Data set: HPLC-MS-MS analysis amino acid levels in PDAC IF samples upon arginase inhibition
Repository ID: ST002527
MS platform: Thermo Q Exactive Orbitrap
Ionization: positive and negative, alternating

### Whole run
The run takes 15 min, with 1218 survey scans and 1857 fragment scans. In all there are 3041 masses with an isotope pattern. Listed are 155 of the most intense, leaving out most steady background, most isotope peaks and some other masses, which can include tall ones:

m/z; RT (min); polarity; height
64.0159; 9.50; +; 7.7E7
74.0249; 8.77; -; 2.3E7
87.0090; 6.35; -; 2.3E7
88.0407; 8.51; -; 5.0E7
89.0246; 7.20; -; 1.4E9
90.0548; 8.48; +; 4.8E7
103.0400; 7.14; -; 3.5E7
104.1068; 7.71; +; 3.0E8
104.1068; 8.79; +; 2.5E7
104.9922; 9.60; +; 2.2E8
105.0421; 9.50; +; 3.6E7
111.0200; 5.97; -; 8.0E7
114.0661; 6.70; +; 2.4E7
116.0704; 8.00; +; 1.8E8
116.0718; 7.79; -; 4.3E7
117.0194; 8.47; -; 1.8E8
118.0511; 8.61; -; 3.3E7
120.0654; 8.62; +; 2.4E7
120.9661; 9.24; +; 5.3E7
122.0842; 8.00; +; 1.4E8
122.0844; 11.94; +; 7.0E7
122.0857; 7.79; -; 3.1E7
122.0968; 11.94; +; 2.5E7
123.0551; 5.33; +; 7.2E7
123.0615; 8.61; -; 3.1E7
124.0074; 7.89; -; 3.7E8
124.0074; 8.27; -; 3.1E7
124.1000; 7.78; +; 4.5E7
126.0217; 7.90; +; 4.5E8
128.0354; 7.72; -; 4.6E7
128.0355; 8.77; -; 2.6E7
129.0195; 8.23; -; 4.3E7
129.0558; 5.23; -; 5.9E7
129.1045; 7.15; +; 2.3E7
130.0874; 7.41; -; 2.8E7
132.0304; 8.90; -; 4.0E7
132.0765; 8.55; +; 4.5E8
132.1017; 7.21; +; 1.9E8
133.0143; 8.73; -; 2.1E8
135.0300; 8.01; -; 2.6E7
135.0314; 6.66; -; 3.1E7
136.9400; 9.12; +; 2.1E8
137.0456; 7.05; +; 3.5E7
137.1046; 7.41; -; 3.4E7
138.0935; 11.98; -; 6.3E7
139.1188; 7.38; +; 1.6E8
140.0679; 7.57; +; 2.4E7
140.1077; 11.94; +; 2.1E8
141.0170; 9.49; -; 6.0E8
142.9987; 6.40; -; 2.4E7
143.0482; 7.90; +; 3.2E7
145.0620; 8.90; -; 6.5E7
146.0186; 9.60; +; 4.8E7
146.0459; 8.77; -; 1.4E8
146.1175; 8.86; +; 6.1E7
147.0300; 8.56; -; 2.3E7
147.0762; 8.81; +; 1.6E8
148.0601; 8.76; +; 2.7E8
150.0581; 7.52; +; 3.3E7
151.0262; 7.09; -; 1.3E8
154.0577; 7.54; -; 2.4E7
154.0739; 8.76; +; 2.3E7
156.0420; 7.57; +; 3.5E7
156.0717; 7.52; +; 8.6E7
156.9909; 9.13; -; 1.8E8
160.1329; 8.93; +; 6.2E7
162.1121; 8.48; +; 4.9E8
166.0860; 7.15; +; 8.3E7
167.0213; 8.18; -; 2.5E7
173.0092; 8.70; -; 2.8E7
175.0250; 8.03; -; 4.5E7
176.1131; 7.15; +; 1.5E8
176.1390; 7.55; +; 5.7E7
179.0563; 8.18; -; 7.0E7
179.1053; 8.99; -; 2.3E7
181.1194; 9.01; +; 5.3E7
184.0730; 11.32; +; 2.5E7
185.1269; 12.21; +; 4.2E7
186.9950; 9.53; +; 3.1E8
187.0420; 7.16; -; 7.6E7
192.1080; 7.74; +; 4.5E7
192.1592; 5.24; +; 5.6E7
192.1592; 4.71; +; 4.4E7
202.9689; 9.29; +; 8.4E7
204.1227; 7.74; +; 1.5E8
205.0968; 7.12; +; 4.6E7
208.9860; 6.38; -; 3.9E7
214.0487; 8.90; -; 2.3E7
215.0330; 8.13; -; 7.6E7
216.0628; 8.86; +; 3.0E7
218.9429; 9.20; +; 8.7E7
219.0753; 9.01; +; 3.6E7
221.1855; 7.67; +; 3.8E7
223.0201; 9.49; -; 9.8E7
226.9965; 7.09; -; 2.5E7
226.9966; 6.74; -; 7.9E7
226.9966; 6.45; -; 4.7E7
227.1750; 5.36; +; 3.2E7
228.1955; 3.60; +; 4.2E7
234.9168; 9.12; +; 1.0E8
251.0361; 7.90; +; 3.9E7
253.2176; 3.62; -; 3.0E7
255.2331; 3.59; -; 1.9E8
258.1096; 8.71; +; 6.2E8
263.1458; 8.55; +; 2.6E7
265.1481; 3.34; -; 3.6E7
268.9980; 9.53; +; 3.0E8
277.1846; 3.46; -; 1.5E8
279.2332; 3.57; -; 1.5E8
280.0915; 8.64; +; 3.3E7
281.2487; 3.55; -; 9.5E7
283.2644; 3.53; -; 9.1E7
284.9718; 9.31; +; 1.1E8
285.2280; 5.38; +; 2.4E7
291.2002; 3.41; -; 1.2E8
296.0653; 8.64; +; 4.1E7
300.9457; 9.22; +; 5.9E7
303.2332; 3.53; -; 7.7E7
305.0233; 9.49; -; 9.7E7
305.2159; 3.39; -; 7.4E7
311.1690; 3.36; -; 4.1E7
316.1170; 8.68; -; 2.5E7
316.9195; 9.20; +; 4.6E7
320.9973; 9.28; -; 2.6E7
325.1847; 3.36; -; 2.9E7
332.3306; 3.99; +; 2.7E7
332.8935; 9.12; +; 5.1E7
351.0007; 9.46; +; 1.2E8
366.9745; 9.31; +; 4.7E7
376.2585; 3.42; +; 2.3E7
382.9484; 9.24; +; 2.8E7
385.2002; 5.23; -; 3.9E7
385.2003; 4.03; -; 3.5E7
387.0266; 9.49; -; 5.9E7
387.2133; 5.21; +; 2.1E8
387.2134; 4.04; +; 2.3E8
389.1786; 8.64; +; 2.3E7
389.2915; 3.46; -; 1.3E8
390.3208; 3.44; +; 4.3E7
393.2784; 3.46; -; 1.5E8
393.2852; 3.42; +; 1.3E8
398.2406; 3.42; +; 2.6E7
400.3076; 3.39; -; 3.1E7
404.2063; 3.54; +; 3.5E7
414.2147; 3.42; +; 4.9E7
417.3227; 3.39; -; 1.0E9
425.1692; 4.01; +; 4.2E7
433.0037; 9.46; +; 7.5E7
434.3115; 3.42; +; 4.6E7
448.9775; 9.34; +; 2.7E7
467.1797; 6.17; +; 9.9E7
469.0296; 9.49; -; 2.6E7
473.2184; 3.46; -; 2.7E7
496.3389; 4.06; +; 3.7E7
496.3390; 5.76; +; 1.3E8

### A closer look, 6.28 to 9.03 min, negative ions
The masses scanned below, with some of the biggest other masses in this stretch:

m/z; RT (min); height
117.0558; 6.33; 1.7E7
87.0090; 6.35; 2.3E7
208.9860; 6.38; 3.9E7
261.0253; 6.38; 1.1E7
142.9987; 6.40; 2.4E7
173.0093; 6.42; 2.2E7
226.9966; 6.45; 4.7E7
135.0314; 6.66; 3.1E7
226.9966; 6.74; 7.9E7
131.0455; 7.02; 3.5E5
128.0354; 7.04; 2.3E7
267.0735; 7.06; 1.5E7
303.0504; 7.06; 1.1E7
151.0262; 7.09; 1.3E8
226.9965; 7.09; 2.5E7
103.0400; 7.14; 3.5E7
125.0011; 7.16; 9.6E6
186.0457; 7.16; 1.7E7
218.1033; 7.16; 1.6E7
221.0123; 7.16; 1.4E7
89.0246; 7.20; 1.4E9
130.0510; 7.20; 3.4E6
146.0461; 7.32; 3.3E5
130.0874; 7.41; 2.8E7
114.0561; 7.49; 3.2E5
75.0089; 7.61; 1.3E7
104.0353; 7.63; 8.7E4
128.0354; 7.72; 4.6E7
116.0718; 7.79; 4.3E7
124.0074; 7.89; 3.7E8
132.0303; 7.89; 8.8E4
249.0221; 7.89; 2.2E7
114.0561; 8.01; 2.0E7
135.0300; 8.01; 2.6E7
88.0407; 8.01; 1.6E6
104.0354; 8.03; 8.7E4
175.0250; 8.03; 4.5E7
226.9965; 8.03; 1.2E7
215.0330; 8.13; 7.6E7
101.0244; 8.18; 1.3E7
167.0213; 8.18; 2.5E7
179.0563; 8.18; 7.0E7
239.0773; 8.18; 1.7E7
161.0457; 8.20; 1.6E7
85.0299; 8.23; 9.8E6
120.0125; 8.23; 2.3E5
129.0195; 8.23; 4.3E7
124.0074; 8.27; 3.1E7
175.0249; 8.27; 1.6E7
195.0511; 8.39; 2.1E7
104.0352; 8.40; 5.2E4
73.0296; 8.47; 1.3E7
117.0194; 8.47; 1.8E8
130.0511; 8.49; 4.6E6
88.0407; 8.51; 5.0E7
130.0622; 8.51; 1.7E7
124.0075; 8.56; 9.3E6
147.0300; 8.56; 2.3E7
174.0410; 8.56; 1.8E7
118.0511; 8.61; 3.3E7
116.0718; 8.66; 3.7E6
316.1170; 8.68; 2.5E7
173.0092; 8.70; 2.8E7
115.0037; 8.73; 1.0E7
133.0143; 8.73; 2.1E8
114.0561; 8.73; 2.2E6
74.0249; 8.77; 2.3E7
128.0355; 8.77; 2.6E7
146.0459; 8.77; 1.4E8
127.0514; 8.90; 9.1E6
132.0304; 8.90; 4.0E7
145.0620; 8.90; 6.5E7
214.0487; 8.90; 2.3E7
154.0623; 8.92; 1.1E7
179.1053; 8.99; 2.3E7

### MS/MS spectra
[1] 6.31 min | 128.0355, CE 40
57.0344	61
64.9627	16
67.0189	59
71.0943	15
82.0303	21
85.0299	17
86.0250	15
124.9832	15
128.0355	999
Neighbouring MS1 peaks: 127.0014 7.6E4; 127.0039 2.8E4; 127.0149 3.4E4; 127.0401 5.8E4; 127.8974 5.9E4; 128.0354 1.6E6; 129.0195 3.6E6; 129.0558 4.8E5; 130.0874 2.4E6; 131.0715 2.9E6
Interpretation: Ion formula C5H6NO3-; adduct and structure open. Estimated probability 1.00.
Fragment ions:
- 128.0355 = C5H6NO3- precursor
- 86.0250 = C3H4NO2- loss of C2H2O
- 85.0299 = C4H5O2- loss of HNCO
- 82.0303 = C4H4NO- loss of CH2O2
- 67.0189 = C4H3O- loss of CH3NO2
- 57.0344 = C3H5O- loss of C2HNO2

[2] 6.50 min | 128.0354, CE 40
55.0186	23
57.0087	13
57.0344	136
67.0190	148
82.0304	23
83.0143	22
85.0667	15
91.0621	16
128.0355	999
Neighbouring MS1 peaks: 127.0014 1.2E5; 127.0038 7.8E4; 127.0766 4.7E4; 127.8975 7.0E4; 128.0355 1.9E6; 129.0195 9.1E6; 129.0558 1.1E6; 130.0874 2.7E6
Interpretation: Ion formula C5H6NO3-; adduct and structure open. Estimated probability 1.00. Likely class: Carboxylic acids and derivatives.
Fragment ions:
- 128.0355 = C5H6NO3- precursor
- 83.0143 = C4H3O2- loss of CH3NO
- 82.0304 = C4H4NO- loss of CH2O2
- 67.0190 = C4H3O- loss of CH3NO2
- 57.0344 = C3H5O- loss of C2HNO2
- 55.0186 = C3H3O- loss of C2H3NO2

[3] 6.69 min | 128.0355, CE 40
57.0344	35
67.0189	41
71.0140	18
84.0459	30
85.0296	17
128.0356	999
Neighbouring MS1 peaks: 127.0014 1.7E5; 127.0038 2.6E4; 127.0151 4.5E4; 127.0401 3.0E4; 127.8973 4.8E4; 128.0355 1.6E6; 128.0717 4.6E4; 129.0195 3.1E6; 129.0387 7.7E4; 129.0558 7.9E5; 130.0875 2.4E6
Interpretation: Ion formula C5H6NO3-; adduct and structure open. Estimated probability 0.99.
Fragment ions:
- 128.0356 = C5H6NO3- precursor
- 85.0296 = C4H5O2- loss of HNCO
- 84.0459 = C4H6NO- loss of CO2
- 71.0140 = C3H3O2- loss of C2H3NO
- 67.0189 = C4H3O- loss of CH3NO2
- 57.0344 = C3H5O- loss of C2HNO2

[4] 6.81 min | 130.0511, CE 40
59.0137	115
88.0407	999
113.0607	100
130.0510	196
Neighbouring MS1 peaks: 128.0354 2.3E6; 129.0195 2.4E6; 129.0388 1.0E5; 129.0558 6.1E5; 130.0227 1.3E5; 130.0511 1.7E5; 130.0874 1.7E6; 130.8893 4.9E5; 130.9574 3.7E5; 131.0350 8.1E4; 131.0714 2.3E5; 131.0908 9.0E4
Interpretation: Ion formula C5H8NO3-; adduct and structure open. Estimated probability 0.92.
Fragment ions:
- 130.0510 = C5H8NO3- precursor
- 88.0407 = C3H6NO2- loss of C2H2O
- 59.0137 = C2H3O2- loss of C3H5NO

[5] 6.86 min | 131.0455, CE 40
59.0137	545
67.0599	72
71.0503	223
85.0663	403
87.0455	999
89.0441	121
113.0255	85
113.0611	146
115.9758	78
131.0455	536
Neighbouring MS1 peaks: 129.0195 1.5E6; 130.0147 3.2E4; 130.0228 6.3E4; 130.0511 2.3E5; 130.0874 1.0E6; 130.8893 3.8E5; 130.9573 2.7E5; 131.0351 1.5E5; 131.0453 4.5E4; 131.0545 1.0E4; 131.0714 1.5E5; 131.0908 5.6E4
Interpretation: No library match. No confident formula. Small ions: 87.0455 C4H7O2-, 59.0137 C2H3O2-. The spectrum may be mixed.

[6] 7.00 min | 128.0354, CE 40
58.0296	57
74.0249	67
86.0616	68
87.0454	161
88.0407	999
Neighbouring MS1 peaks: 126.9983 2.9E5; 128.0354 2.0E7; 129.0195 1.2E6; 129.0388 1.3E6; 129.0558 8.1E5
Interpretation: Best ion formula, uncertain: C5H6NO3-. Estimated probability 0.51.
Fragment ions:
- 74.0249 = C2H4NO2- loss of C3H2O
- 58.0296 = C2H4NO- loss of C3H2O2

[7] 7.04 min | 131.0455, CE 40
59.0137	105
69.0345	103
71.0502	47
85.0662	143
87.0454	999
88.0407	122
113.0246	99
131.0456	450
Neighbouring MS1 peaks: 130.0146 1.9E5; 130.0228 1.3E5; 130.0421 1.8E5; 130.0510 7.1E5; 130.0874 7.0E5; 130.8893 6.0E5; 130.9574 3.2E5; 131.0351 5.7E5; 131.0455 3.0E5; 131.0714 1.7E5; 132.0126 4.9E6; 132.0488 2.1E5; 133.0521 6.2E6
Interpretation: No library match. No confident formula. Small ions: 88.0407 C3H6NO2-, 87.0454 C4H7O2-, 59.0137 C2H3O2-. The spectrum may be mixed.

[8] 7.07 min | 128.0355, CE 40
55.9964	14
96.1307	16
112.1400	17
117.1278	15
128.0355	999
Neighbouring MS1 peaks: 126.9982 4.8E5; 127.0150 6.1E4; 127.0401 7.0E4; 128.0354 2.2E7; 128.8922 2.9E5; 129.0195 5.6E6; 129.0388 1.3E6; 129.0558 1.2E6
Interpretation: Best ion formula, uncertain: C5H6NO3-.

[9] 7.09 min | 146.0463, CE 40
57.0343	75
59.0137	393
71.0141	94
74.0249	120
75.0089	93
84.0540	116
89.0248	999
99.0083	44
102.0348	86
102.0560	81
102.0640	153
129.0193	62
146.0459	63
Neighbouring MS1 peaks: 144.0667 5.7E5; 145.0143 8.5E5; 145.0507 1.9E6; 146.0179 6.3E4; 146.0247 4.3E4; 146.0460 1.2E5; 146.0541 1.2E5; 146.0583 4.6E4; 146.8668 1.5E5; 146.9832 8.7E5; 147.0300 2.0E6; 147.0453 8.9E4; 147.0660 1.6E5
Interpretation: Ion formula C5H8NO4-; adduct and structure open. Estimated probability 0.99. Likely class: Carboxylic acids and derivatives.
Fragment ions:
- 146.0459 = C5H8NO4- precursor
- 129.0193 = C5H5O4- loss of NH3
- 102.0560 = C4H8NO2- loss of CO2
- 99.0083 = C4H3O3- loss of CH5NO
- 89.0248 = C3H5O3- loss of C2H3NO
- 75.0089 = C2H3O3- loss of C3H5NO
- 74.0249 = C2H4NO2- loss of C3H4O2
- 71.0141 = C3H3O2- loss of C2H5NO2
- 59.0137 = C2H3O2- loss of C3H5NO2
- 57.0343 = C3H5O- loss of C2H3NO3

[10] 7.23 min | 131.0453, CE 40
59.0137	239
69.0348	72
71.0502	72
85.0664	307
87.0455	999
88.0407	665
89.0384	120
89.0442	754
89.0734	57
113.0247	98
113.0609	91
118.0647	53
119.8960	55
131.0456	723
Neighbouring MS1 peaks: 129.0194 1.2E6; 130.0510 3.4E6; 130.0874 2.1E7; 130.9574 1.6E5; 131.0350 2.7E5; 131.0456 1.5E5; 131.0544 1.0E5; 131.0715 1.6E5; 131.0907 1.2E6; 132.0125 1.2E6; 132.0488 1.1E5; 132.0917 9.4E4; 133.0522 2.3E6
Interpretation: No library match. No confident formula. Precursor loses HNCO to 88.0407. Small ions: 88.0407 C3H6NO2-, 87.0455 C4H7O2-, 59.0137 C2H3O2-. The spectrum may be mixed.

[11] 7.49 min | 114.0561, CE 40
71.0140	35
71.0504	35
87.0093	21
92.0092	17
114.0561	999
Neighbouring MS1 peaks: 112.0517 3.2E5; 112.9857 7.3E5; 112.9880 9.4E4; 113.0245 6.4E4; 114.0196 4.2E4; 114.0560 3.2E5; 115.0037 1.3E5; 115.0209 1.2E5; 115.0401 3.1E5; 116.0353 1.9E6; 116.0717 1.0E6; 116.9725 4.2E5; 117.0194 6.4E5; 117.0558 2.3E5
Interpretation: Ion C5H8NO2-, likely [M-H]- of C5H9NO2; structure open. Estimated probability 0.73.
Fragment ions:
- 114.0561 = C5H8NO2- precursor
- 71.0504 = C4H7O- loss of HNCO
- 71.0140 = C3H3O2- loss of C2H5N

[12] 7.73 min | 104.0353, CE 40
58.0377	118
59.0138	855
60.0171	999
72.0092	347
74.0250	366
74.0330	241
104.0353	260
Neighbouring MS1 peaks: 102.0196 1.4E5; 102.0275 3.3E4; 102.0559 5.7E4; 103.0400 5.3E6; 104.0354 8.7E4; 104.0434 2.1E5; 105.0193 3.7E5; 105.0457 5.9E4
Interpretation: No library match. No confident formula. Precursor loses CH2O to 74.0250, CH4O to 72.0092, CH3NO to 59.0138. Small ions: 74.0250 C2H4NO2-, 72.0092 C2H2NO2-, 59.0138 C2H3O2-. Possible markers: 74.0250 (glycinate). The spectrum may be mixed.

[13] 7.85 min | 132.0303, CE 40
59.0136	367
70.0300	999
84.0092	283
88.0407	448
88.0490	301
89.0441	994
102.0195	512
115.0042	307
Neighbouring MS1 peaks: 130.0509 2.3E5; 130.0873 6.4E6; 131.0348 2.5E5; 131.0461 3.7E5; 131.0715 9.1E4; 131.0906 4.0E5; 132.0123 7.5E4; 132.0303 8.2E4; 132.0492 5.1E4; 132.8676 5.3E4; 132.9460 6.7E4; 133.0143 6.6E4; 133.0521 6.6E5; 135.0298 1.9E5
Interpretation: Ion C4H6NO4-, likely [M-H]- of C4H7NO4; structure open. Estimated probability 0.96.
Candidates for C4H7NO4 [M-H]-, with the chance of each:
- Iminodiacetic acid, O=C(O)CNCC(=O)O (43%)
- 2-hydroxy-1,3-oxazolidine-4-carboxylic acid, O=C(O)C1COC(O)N1 (5%)
- 3-amino-4-hydroxy-2-oxobutanoic acid, NC(CO)C(=O)C(=O)O (3%)
- not listed (49%)
Fragment ions:
- 115.0042 = C4H3O4- loss of NH3
- 102.0195 = C3H4NO3- loss of CH2O
- 88.0407 = C3H6NO2- loss of CO2
- 84.0092 = C3H2NO2- loss of CH4O2
- 70.0300 = C3H4NO- loss of CH2O3
- 59.0136 = C2H3O2- loss of C2H3NO2

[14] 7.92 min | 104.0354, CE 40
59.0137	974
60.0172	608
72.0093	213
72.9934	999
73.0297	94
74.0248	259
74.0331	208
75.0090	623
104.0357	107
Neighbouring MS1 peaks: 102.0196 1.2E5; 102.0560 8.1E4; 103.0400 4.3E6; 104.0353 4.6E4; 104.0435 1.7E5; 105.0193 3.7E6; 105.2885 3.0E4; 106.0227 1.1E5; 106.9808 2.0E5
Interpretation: Ion C3H6NO3-, likely [M-H]- of C3H7NO3; structure open. Estimated probability 0.98.
Fragment ions:
- 104.0357 = C3H6NO3- precursor
- 75.0090 = C2H3O3- loss of CH3N
- 74.0248 = C2H4NO2- loss of CH2O
- 72.9934 = C2HO3- loss of CH5N
- 72.0093 = C2H2NO2- loss of CH4O
- 59.0137 = C2H3O2- loss of CH3NO

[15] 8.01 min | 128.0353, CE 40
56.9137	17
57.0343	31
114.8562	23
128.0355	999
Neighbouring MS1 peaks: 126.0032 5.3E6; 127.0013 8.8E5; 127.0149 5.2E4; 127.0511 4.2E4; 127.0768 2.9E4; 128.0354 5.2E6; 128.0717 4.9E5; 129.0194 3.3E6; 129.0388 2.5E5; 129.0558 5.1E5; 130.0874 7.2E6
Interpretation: Best ion formula, uncertain: C5H6NO3-.

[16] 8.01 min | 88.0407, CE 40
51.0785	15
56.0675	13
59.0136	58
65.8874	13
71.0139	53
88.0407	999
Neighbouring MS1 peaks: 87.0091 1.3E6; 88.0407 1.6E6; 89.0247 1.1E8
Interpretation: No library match. No confident formula. Precursor loses NH3 to 71.0139. Small ions: 71.0139 C3H3O2-, 59.0136 C2H3O2-.

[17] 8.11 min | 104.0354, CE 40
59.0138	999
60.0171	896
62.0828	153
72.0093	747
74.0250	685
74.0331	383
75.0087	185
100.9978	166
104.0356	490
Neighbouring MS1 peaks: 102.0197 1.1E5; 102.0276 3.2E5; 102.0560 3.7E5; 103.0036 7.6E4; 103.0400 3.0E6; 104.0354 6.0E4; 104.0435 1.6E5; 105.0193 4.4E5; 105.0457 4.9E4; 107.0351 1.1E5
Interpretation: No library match. No confident formula. Precursor loses CH2O to 74.0250, CH4O to 72.0093, CH3NO to 59.0138. Small ions: 75.0087 C2H3O3-, 74.0250 C2H4NO2-, 72.0093 C2H2NO2-, 59.0138 C2H3O2-. Possible markers: 74.0250 (glycinate). The spectrum may be mixed.

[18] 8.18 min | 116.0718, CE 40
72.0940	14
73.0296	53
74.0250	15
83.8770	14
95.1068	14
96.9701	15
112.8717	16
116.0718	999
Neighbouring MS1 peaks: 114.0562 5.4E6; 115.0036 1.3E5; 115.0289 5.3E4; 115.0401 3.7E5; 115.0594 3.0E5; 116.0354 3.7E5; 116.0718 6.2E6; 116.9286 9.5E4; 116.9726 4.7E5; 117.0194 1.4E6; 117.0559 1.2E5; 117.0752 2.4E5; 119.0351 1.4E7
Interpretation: Ion formula C5H10NO2-; adduct and structure open. This scan alone may not settle the call.

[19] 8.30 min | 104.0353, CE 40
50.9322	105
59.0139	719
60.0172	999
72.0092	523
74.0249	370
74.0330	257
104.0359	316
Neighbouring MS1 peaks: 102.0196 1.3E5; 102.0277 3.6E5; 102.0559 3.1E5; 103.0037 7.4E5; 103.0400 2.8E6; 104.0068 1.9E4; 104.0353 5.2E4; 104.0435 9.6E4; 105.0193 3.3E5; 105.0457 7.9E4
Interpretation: Ion formula C3H6NO3-; adduct and structure open. Estimated probability 1.00. The spectrum may be mixed.
Fragment ions:
- 104.0359 = C3H6NO3- precursor
- 74.0249 = C2H4NO2- loss of CH2O
- 72.0092 = C2H2NO2- loss of CH4O
- 59.0139 = C2H3O2- loss of CH3NO

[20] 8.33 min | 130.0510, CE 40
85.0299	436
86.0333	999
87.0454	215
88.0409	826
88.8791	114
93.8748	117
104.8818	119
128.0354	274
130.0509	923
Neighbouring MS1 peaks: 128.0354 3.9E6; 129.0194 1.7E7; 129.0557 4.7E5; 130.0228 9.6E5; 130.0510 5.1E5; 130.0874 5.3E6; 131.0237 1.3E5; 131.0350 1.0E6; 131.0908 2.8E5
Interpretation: Ion formula C5H8NO3-; adduct and structure open. The spectrum may be mixed.

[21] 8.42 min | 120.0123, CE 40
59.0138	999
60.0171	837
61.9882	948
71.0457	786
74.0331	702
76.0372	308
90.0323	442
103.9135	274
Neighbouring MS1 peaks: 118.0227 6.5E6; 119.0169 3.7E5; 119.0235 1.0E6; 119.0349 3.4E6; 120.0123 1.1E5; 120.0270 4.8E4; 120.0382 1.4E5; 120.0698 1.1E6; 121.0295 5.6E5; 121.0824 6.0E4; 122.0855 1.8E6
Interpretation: Best ion formula, uncertain: C3H6NO2S-. The spectrum may be mixed.

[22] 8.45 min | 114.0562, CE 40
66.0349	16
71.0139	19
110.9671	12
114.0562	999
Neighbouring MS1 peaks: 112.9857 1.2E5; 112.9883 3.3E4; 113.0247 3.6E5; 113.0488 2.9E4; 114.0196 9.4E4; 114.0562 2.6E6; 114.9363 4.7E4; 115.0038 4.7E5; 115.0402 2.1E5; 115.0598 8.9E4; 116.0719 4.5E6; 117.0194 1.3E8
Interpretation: Best ion formula, uncertain: C5H8NO2-. Estimated probability 0.71.
Fragment ions:
- 114.0562 = C5H8NO2- precursor
- 71.0139 = C3H3O2- loss of C2H5N
- 66.0349 = C4H4N- loss of CH4O2

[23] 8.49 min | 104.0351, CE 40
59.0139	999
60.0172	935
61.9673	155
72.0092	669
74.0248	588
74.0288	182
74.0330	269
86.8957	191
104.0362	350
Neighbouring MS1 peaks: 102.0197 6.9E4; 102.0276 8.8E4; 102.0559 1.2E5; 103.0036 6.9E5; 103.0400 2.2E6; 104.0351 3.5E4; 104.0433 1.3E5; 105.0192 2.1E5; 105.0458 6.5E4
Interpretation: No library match. No confident formula. Precursor loses CH2O to 74.0248, CH4O to 72.0092, CH3NO to 59.0139. Small ions: 74.0248 C2H4NO2-, 72.0092 C2H2NO2-, 59.0139 C2H3O2-. Possible markers: 74.0248 (glycinate). The spectrum may be mixed.

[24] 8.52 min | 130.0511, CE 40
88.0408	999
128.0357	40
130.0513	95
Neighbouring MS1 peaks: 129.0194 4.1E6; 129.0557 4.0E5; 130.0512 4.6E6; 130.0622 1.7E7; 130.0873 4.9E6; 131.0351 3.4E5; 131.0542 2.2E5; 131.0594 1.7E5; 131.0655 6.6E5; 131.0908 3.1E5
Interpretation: Ion formula C5H8NO3-; adduct and structure open. Estimated probability 1.00. Likely class: Carboxylic acids and derivatives.
Fragment ions:
- 130.0513 = C5H8NO3- precursor
- 88.0408 = C3H6NO2- loss of C2H2O

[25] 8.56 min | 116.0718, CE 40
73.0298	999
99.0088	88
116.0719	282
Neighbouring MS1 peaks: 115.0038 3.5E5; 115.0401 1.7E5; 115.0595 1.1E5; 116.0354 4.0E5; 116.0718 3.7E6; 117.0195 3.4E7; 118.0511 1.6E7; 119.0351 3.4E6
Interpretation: Ion formula C5H10NO2-; adduct and structure open. Estimated probability 1.00.
Fragment ions:
- 116.0719 = C5H10NO2- precursor
- 73.0298 = C3H5O2- loss of C2H5N

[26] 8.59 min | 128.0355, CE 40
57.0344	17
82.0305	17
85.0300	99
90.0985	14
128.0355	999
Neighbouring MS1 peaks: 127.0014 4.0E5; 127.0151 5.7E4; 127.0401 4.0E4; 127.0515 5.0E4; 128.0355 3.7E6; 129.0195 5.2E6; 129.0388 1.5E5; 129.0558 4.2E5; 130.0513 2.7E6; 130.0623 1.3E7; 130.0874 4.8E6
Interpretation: Ion formula C5H6NO3-; adduct and structure open. Estimated probability 0.98.
Fragment ions:
- 128.0355 = C5H6NO3- precursor
- 85.0300 = C4H5O2- loss of HNCO
- 82.0305 = C4H4NO- loss of CH2O2
- 57.0344 = C3H5O- loss of C2HNO2

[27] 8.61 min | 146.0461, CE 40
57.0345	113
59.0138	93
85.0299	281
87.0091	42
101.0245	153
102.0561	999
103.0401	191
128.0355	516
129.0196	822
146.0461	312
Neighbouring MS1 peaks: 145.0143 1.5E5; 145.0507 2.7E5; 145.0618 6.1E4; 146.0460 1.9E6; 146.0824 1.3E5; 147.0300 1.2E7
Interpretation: Ion formula C5H8NO4-; adduct and structure open. Estimated probability 1.00.
Fragment ions:
- 146.0461 = C5H8NO4- precursor
- 129.0196 = C5H5O4- loss of NH3
- 128.0355 = C5H6NO3- loss of H2O
- 103.0401 = C4H7O3- loss of HNCO
- 102.0561 = C4H8NO2- loss of CO2
- 101.0245 = C4H5O3- loss of CH3NO
- 87.0091 = C3H3O3- loss of C2H5NO
- 85.0299 = C4H5O2- loss of CH3NO2
- 59.0138 = C2H3O2- loss of C3H5NO2
- 57.0345 = C3H5O- loss of C2H3NO3

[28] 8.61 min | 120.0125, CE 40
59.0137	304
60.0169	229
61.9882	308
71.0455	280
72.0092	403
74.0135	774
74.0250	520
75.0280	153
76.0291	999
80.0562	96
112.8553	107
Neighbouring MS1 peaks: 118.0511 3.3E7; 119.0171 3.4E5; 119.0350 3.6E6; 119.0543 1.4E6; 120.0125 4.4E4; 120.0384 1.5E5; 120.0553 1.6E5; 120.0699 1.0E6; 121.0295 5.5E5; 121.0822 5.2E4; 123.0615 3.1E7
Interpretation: Ion formula C3H6NO2S-; adduct and structure open. The spectrum may be mixed.

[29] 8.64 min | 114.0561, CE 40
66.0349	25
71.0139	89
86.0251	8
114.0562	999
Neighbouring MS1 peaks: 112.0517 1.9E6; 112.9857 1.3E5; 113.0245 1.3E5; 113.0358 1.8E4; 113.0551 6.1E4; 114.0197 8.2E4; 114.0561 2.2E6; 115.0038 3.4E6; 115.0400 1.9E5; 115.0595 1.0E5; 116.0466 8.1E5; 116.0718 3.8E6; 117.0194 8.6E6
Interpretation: Ion C5H8NO2-, likely [M-H]- of C5H9NO2; structure open. Estimated probability 0.98.
Candidates for C5H9NO2 [M-H]-, with the chance of each:
- 3-aminocyclobutane-1-carboxylic acid, NC1CC(C(=O)O)C1 (10%)
- 4-methylazetidine-2-carboxylic acid, CC1CC(C(=O)O)N1 (5%)
- 1-methylazetidine-2-carboxylic acid, CN1CCC1C(=O)O (4%)
- 2-aminocyclobutane-1-carboxylic acid, NC1CCC1C(=O)O (4%)
- not listed (77%)
Fragment ions:
- 114.0562 = C5H8NO2- precursor
- 86.0251 = C3H4NO2- loss of C2H4
- 71.0139 = C3H3O2- loss of C2H5N
- 66.0349 = C4H4N- loss of CH4O2

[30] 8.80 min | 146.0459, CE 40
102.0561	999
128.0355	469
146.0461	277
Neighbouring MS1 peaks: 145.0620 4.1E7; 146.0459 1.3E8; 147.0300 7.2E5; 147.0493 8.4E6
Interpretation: Ion formula C5H8NO4-; adduct and structure open. Estimated probability 1.00. Likely class: Carboxylic acids and derivatives.
Fragment ions:
- 146.0461 = C5H8NO4- precursor
- 128.0355 = C5H6NO3- loss of H2O
- 102.0561 = C4H8NO2- loss of CO2

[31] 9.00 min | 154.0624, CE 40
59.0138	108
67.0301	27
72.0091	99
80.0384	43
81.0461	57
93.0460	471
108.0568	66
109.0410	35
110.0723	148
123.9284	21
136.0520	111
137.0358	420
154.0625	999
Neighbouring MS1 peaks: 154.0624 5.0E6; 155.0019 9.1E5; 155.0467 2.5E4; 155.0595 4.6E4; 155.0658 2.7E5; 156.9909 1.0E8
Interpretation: histidine, C6H9N3O2, [M-H]-, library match (level 2). SMILES O=C(O)C(N)Cc1cnc[nH]1. (Organic acids and derivatives > Carboxylic acids and derivatives).
Fragment ions:
- 154.0625 = C6H8N3O2- precursor
- 137.0358 = C6H5N2O2- loss of NH3
- 136.0520 = C6H6N3O- loss of H2O
- 110.0723 = C5H8N3- loss of CO2
- 109.0410 = C5H5N2O- loss of CH3NO
- 108.0568 = C5H6N3- loss of CH2O2
- 93.0460 = C5H5N2- loss of CH3NO2
- 81.0461 = C4H5N2- from *Cc1cnc[nH]1
- 72.0091 = C2H2NO2- loss of C4H6N2
- 67.0301 = C3H3N2- loss of C3H5NO2

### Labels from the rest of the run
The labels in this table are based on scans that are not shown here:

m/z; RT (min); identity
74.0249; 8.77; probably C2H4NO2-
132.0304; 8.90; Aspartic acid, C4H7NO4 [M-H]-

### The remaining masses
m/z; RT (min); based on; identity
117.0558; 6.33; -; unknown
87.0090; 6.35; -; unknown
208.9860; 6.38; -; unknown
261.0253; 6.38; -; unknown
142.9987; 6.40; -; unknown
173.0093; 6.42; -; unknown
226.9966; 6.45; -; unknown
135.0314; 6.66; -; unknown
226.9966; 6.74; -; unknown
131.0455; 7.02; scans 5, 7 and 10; unknown
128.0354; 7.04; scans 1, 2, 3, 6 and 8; C5H6NO3-
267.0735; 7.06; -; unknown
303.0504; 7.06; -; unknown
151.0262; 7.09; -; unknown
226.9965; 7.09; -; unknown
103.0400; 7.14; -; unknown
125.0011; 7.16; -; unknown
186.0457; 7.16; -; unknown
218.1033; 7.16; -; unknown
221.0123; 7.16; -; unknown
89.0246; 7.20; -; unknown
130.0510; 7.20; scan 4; C5H8NO3-
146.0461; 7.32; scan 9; C5H8NO4-
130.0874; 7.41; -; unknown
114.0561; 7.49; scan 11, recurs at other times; probably C5H9NO2 [M-H]- (perhaps background, or a peak's tail)
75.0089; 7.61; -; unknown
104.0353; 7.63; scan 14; probably C3H7NO3 [M-H]-
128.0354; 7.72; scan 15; tentatively C5H6NO3-
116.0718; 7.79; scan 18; probably C5H10NO2-
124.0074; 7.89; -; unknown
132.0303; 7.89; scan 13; probably C4H7NO4 [M-H]-
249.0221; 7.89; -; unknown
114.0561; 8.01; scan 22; tentatively C5H8NO2-
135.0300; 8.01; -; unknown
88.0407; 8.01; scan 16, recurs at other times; unknown (perhaps background, or a peak's tail)
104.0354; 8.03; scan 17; unknown
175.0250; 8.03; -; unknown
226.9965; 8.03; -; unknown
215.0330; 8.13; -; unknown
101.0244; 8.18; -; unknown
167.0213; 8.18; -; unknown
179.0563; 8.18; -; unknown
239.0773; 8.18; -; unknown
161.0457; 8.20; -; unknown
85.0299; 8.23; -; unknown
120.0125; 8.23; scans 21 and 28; tentatively C3H6NO2S- (the spectrum may be mixed)
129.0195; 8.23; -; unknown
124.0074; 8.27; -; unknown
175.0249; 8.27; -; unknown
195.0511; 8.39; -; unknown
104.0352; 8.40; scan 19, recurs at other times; C3H6NO3- (the spectrum may be mixed) (perhaps background, or a peak's tail)
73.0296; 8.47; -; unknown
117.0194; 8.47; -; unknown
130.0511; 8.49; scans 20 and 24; probably C5H8NO3- (the spectrum may be mixed)
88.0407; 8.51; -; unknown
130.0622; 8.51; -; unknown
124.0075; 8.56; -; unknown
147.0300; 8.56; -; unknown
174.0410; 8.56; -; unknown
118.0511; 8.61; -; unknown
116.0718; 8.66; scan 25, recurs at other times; C5H10NO2- (perhaps background, or a peak's tail)
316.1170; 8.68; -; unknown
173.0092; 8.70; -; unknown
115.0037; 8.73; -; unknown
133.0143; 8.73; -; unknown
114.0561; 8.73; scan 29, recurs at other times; probably C5H9NO2 [M-H]- (perhaps background, or a peak's tail)
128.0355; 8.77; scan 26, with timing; C5H6NO3-, probably an in-source fragment of the molecule that gives 146.0459 (C5H8NO4-)
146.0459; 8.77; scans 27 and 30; C5H8NO4-
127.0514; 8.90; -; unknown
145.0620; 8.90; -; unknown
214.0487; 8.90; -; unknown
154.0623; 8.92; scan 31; putatively histidine, C6H9N3O2 [M-H]-
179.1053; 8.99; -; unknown